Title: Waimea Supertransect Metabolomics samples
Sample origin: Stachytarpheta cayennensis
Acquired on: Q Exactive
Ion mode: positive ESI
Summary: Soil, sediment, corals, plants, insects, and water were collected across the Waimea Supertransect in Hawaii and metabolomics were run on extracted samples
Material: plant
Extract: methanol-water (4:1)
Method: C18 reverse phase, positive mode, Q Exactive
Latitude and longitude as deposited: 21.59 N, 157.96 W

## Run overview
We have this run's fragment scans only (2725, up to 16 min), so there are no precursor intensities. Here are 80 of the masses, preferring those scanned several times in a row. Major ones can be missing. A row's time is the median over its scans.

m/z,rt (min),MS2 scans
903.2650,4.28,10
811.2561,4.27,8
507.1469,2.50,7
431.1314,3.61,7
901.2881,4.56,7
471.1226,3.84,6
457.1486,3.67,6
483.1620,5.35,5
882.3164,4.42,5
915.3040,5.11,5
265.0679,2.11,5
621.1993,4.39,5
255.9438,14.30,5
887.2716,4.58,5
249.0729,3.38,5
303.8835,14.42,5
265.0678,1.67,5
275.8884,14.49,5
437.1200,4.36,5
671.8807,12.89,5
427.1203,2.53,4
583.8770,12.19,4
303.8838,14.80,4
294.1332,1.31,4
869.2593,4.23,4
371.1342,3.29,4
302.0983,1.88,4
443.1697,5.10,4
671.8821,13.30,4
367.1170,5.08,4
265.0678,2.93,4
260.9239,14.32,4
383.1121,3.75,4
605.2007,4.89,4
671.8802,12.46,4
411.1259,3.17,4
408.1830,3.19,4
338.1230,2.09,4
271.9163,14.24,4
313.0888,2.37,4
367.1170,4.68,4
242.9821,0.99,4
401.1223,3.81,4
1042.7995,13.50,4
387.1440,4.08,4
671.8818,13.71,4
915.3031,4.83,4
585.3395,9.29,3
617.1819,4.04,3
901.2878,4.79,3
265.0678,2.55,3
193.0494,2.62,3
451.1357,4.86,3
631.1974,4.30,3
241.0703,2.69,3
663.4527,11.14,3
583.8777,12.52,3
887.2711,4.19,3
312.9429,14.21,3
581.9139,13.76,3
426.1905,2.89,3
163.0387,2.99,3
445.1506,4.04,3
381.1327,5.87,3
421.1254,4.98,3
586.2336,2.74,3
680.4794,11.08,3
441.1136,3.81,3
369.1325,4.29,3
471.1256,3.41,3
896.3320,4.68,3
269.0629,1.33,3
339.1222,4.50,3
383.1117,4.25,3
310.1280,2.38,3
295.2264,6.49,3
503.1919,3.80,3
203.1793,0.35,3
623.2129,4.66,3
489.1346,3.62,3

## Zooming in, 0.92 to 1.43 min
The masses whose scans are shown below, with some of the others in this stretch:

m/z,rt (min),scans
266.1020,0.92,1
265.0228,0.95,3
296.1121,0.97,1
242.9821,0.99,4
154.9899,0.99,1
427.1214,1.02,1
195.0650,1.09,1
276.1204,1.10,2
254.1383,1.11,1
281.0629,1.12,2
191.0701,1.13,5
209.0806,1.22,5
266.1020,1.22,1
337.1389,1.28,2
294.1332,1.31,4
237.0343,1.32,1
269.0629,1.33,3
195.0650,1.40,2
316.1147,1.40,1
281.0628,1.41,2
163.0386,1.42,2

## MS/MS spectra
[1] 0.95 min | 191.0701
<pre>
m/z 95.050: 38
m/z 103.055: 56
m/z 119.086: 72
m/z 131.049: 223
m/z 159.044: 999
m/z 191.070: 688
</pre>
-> Composition C11H11O3+; not identified further.
Peak assignments:
m/z 191.070 C11H11O3+ precursor
m/z 159.044 C10H7O2+ (CH4O lost)
m/z 131.049 C9H7O+ (C2H4O2 lost)
m/z 119.086 C9H11+ (C2O3 lost)
m/z 103.055 C8H7+ (C3H4O3 lost)

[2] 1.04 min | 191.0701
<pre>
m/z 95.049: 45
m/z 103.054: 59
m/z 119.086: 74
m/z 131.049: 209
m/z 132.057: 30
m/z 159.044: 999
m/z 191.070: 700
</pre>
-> Level 3: related to the [M+H-H2O]+ ion of Sinapyl alcohol, COc1cc(C=CCO)cc(OC)c1O, with -H2 (-2.0157 Da). Ion formula C11H11O3+. The link is tentative.
Peak assignments:
m/z 191.070 C11H11O3+ precursor
m/z 159.044 C10H7O2+ (CH4O lost)
m/z 131.049 C9H7O+ (C2H4O2 lost)
m/z 119.086 C9H11+ (C2O3 lost)
m/z 103.054 C8H7+ (C3H4O3 lost)
m/z 95.049 C6H7O+ (C5H4O2 lost)

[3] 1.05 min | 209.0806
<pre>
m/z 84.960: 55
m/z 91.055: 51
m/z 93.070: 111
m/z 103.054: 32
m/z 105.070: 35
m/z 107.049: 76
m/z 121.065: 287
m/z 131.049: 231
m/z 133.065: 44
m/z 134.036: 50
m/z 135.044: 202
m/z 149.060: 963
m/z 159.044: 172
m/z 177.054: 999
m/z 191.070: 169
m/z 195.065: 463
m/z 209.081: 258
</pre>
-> Composition C11H13O4+; not identified further.
Peak assignments:
m/z 209.081 C11H13O4+ precursor
m/z 195.065 C10H11O4+ (CH2 lost)
m/z 191.070 C11H11O3+ (H2O lost)
m/z 177.054 C10H9O3+ (CH4O lost)
m/z 159.044 C10H7O2+
m/z 149.060 C9H9O2+ (C2H4O2 lost)
m/z 135.044 C8H7O2+ (C3H6O2 lost)
m/z 133.065 C9H9O+ (C2H4O3 lost)
m/z 131.049 C9H7O+ (C2H6O3 lost)
m/z 121.065 C8H9O+ (C3H4O3 lost)
m/z 107.049 C7H7O+
m/z 93.070 C7H9+
m/z 91.055 C7H7+

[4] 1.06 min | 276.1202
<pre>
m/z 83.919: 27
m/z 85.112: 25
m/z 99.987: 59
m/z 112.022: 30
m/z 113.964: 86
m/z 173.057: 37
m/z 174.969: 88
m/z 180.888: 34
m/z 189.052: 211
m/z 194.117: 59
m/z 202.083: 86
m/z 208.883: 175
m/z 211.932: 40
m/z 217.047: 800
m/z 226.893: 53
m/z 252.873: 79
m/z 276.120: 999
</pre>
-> Ion C13H19NNaO4+, likely [M+Na]+ of C13H19NO4; structure open. Class: Carboxylic acids and derivatives.
Chance of each structure for C13H19NO4 [M+Na]+:
COc1cc(CC(C(=O)[O-])[N+](C)(C)C)ccc1O (in silico) 0.11
COc1ccc(CC(C(=O)[O-])[N+](C)(C)C)cc1O (in silico) 0.07
other 0.82
Peak assignments:
m/z 276.120 C13H19NNaO4+ precursor
m/z 217.047 C10H10NaO4+ (C3H9N lost)
m/z 194.117 C11H16NO2+ (C2H3NaO2 lost)
m/z 189.052 C9H10NaO3+ (C4H9NO lost)
m/z 173.057 C9H10NaO2+

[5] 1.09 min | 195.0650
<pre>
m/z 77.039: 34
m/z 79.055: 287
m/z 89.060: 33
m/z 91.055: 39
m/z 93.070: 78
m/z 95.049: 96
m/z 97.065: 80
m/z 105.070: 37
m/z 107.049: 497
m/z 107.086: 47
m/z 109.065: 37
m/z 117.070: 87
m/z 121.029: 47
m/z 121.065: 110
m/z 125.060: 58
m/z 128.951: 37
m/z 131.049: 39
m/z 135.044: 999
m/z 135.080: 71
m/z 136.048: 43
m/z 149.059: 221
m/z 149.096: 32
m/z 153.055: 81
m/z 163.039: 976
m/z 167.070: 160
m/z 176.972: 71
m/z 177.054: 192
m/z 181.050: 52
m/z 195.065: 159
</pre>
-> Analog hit: Vanylglycol | COc1cc(C(O)CO)ccc1O | [M+H-H2O]+ | delta +27.9949 | +CO. Ion formula C10H11O4+. Treat the relationship as a lead only.
Peak assignments:
m/z 195.065 C10H11O4+ precursor
m/z 181.050 C9H9O4+ (CH2 lost)
m/z 177.054 C10H9O3+ (H2O lost)
m/z 167.070 C9H11O3+ (CO lost)
m/z 163.039 C9H7O3+ (CH4O lost)
m/z 153.055 C8H9O3+ (C2H2O lost)
m/z 149.059 C9H9O2+ (CH2O2 lost)
m/z 135.044 C8H7O2+ (C2H4O2 lost)
m/z 125.060 C7H9O2+ (C3H2O2 lost)
m/z 121.065 C8H9O+ (C2H2O3 lost)
m/z 121.029 C7H5O2+ (C3H6O2 lost)
m/z 107.049 C7H7O+ (C3H4O3 lost)
m/z 95.049 C6H7O+
m/z 91.055 C7H7+
m/z 79.055 C6H7+

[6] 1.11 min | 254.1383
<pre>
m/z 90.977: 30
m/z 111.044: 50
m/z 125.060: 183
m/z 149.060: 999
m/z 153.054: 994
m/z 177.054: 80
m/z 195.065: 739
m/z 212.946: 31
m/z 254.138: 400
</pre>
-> Elutes with scan 4, and the two masses fit one molecule, C13H19NO4, as [M+Na]+ there and [M+H]+ here. That would make the ion C13H20NO4+.
Peak assignments:
m/z 254.138 C13H20NO4+ precursor
m/z 195.065 C10H11O4+ (C3H9N lost)
m/z 177.054 C10H9O3+
m/z 153.054 C8H9O3+
m/z 149.060 C9H9O2+
m/z 125.060 C7H9O2+
m/z 111.044 C6H7O2+

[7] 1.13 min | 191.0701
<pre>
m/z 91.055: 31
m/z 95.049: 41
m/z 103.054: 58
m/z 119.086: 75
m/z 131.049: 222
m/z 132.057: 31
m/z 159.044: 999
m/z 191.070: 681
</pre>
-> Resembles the [M+H-H2O]+ spectrum of Sinapyl alcohol (COc1cc(C=CCO)cc(OC)c1O, m/z 193.0859); the precursor differs by -H2. Ion formula C11H11O3+. The link is tentative.
Peak assignments:
m/z 191.070 C11H11O3+ precursor
m/z 159.044 C10H7O2+ (CH4O lost)
m/z 131.049 C9H7O+ (C2H4O2 lost)
m/z 119.086 C9H11+ (C2O3 lost)
m/z 103.054 C8H7+ (C3H4O3 lost)
m/z 95.049 C6H7O+ (C5H4O2 lost)
m/z 91.055 C7H7+

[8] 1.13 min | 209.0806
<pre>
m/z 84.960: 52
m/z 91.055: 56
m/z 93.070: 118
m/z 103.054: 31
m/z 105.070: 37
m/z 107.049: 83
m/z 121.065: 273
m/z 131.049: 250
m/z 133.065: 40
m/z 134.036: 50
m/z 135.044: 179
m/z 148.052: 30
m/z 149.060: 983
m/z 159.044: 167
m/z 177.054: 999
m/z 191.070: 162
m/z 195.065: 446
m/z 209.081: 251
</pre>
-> Composition C11H13O4+; not identified further.
Peak assignments:
m/z 209.081 C11H13O4+ precursor
m/z 195.065 C10H11O4+ (CH2 lost)
m/z 191.070 C11H11O3+ (H2O lost)
m/z 177.054 C10H9O3+ (CH4O lost)
m/z 159.044 C10H7O2+
m/z 149.060 C9H9O2+ (C2H4O2 lost)
m/z 135.044 C8H7O2+ (C3H6O2 lost)
m/z 133.065 C9H9O+ (C2H4O3 lost)
m/z 131.049 C9H7O+ (C2H6O3 lost)
m/z 121.065 C8H9O+ (C3H4O3 lost)
m/z 107.049 C7H7O+
m/z 93.070 C7H9+
m/z 91.055 C7H7+

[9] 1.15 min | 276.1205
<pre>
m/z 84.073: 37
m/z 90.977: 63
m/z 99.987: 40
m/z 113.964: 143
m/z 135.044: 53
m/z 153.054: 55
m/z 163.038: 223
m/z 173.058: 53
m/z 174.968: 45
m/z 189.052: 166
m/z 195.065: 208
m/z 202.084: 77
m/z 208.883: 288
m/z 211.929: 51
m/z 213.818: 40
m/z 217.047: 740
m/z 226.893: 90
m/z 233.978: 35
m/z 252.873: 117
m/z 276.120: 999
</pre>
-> Ion C13H19NNaO4+, likely [M+Na]+ of C13H19NO4; structure open.
Chance of each structure for C13H19NO4 [M+Na]+:
COc1cc(CC(C(=O)[O-])[N+](C)(C)C)ccc1O (in silico) 0.11
COc1ccc(CC(C(=O)[O-])[N+](C)(C)C)cc1O (in silico) 0.07
other 0.82
Peak assignments:
m/z 276.120 C13H19NNaO4+ precursor
m/z 217.047 C10H10NaO4+ (C3H9N lost)
m/z 202.084 C10H13NNaO2+ (C3H6O2 lost)
m/z 195.065 C10H11O4+ (C3H8NNa lost)
m/z 189.052 C9H10NaO3+ (C4H9NO lost)
m/z 173.058 C9H10NaO2+
m/z 163.038 C9H7O3+
m/z 153.054 C8H9O3+
m/z 135.044 C8H7O2+

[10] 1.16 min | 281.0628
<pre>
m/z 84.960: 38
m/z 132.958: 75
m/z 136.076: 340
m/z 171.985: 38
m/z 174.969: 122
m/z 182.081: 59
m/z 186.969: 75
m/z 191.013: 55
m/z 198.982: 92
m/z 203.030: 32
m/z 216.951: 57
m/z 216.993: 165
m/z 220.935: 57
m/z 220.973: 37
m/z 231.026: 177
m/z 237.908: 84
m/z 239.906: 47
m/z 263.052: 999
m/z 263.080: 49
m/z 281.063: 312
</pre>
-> Ion C11H14NaO7+, likely [M+Na]+ of C11H14O7; structure open.
Peak assignments:
m/z 281.063 C11H14NaO7+ precursor
m/z 263.052 C11H12NaO6+ (H2O lost)

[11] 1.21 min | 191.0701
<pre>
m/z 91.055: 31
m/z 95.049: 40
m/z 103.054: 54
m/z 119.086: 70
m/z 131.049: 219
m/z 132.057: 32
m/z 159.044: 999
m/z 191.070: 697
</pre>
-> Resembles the [M+H-H2O]+ spectrum of Sinapyl alcohol (COc1cc(C=CCO)cc(OC)c1O, m/z 193.0859); the precursor differs by -H2. That gives C11H11O3+. The link is tentative.
Peak assignments:
m/z 191.070 C11H11O3+ precursor
m/z 159.044 C10H7O2+ (CH4O lost)
m/z 131.049 C9H7O+ (C2H4O2 lost)
m/z 119.086 C9H11+ (C2O3 lost)
m/z 103.054 C8H7+ (C3H4O3 lost)
m/z 95.049 C6H7O+ (C5H4O2 lost)
m/z 91.055 C7H7+

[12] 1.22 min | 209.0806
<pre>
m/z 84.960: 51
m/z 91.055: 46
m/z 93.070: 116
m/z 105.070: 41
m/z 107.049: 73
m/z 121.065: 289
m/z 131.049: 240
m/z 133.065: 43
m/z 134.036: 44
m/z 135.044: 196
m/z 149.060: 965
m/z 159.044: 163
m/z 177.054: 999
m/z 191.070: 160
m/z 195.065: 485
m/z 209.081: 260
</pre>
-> Composition C11H13O4+; not identified further.
Peak assignments:
m/z 209.081 C11H13O4+ precursor
m/z 195.065 C10H11O4+ (CH2 lost)
m/z 191.070 C11H11O3+ (H2O lost)
m/z 177.054 C10H9O3+ (CH4O lost)
m/z 159.044 C10H7O2+
m/z 149.060 C9H9O2+ (C2H4O2 lost)
m/z 135.044 C8H7O2+ (C3H6O2 lost)
m/z 133.065 C9H9O+ (C2H4O3 lost)
m/z 131.049 C9H7O+ (C2H6O3 lost)
m/z 121.065 C8H9O+ (C3H4O3 lost)
m/z 107.049 C7H7O+
m/z 105.070 C8H9+
m/z 93.070 C7H9+
m/z 91.055 C7H7+

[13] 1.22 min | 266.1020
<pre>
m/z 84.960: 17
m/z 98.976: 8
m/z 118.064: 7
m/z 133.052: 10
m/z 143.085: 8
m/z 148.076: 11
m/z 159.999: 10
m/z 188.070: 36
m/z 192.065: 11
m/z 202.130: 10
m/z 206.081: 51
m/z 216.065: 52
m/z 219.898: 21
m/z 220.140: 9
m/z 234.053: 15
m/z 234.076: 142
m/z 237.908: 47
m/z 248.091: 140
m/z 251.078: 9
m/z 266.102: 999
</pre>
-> Composition C13H16NO5+; not identified further.
Peak assignments:
m/z 266.102 C13H16NO5+ precursor
m/z 248.091 C13H14NO4+ (H2O lost)
m/z 234.076 C12H12NO4+ (CH4O lost)
m/z 234.053 C12H10O5+•
m/z 216.065 C12H10NO3+
m/z 206.081 C11H12NO3+ (C2H4O2 lost)
m/z 192.065 C10H10NO3+ (C3H6O2 lost)
m/z 188.070 C11H10NO2+ (C2H6O3 lost)
m/z 148.076 C9H10NO+
m/z 143.085 C11H11+
m/z 118.064 C8H8N+

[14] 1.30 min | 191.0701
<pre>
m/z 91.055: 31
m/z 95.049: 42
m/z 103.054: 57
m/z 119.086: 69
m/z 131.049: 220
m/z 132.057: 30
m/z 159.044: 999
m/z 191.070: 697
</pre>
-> Level 3: related to the [M+H-H2O]+ ion of Sinapyl alcohol, COc1cc(C=CCO)cc(OC)c1O, with -H2 (-2.0157 Da). That gives C11H11O3+. The formula is firmer than the structure.
Peak assignments:
m/z 191.070 C11H11O3+ precursor
m/z 159.044 C10H7O2+ (CH4O lost)
m/z 131.049 C9H7O+ (C2H4O2 lost)
m/z 119.086 C9H11+ (C2O3 lost)
m/z 103.054 C8H7+ (C3H4O3 lost)
m/z 95.049 C6H7O+ (C5H4O2 lost)
m/z 91.055 C7H7+

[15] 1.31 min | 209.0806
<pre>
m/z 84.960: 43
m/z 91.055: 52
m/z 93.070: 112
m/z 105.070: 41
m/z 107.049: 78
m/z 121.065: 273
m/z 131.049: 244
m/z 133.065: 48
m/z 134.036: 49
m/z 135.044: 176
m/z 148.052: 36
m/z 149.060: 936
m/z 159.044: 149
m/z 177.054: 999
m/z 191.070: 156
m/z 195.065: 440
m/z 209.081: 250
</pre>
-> Composition C11H13O4+; not identified further.
Peak assignments:
m/z 209.081 C11H13O4+ precursor
m/z 195.065 C10H11O4+ (CH2 lost)
m/z 191.070 C11H11O3+ (H2O lost)
m/z 177.054 C10H9O3+ (CH4O lost)
m/z 159.044 C10H7O2+
m/z 149.060 C9H9O2+ (C2H4O2 lost)
m/z 135.044 C8H7O2+ (C3H6O2 lost)
m/z 133.065 C9H9O+ (C2H4O3 lost)
m/z 131.049 C9H7O+ (C2H6O3 lost)
m/z 121.065 C8H9O+ (C3H4O3 lost)
m/z 107.049 C7H7O+
m/z 105.070 C8H9+
m/z 93.070 C7H9+
m/z 91.055 C7H7+

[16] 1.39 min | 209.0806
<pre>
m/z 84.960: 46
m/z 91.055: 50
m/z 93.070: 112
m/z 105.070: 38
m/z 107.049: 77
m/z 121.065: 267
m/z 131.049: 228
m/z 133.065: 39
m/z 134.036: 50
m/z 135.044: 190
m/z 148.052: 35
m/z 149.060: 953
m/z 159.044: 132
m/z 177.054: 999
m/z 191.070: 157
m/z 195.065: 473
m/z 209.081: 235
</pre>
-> Composition C11H13O4+; not identified further.
Peak assignments:
m/z 209.081 C11H13O4+ precursor
m/z 195.065 C10H11O4+ (CH2 lost)
m/z 191.070 C11H11O3+ (H2O lost)
m/z 177.054 C10H9O3+ (CH4O lost)
m/z 159.044 C10H7O2+
m/z 149.060 C9H9O2+ (C2H4O2 lost)
m/z 135.044 C8H7O2+ (C3H6O2 lost)
m/z 131.049 C9H7O+ (C2H6O3 lost)
m/z 121.065 C8H9O+ (C3H4O3 lost)
m/z 107.049 C7H7O+
m/z 93.070 C7H9+
m/z 91.055 C7H7+

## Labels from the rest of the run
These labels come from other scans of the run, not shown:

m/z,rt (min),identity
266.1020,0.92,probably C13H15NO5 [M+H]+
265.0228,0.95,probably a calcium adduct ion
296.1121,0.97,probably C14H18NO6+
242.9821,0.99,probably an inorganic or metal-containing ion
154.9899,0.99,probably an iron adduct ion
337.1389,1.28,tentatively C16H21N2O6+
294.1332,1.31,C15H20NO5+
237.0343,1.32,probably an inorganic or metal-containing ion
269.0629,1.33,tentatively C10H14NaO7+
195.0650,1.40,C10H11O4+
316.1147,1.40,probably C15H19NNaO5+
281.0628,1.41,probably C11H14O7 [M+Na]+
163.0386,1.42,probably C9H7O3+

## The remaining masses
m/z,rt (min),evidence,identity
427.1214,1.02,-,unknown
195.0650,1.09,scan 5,C10H11O4+
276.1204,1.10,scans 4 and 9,probably C13H19NO4 [M+Na]+
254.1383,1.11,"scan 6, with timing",probably [M+H]+ of the molecule that gives 276.1204 (C13H19NO4)
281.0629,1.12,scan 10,probably C11H14O7 [M+Na]+
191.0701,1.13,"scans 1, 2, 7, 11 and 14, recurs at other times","C11H11O3+ (perhaps background, or a peak's tail)"
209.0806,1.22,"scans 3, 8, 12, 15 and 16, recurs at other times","C11H13O4+ (perhaps background, or a peak's tail)"
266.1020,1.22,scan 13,C13H16NO5+

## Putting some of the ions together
- At 1.10 min, 2 masses probably come from one molecule, C13H19NO4: 276.1204 [M+Na]+ and 254.1383 [M+H]+.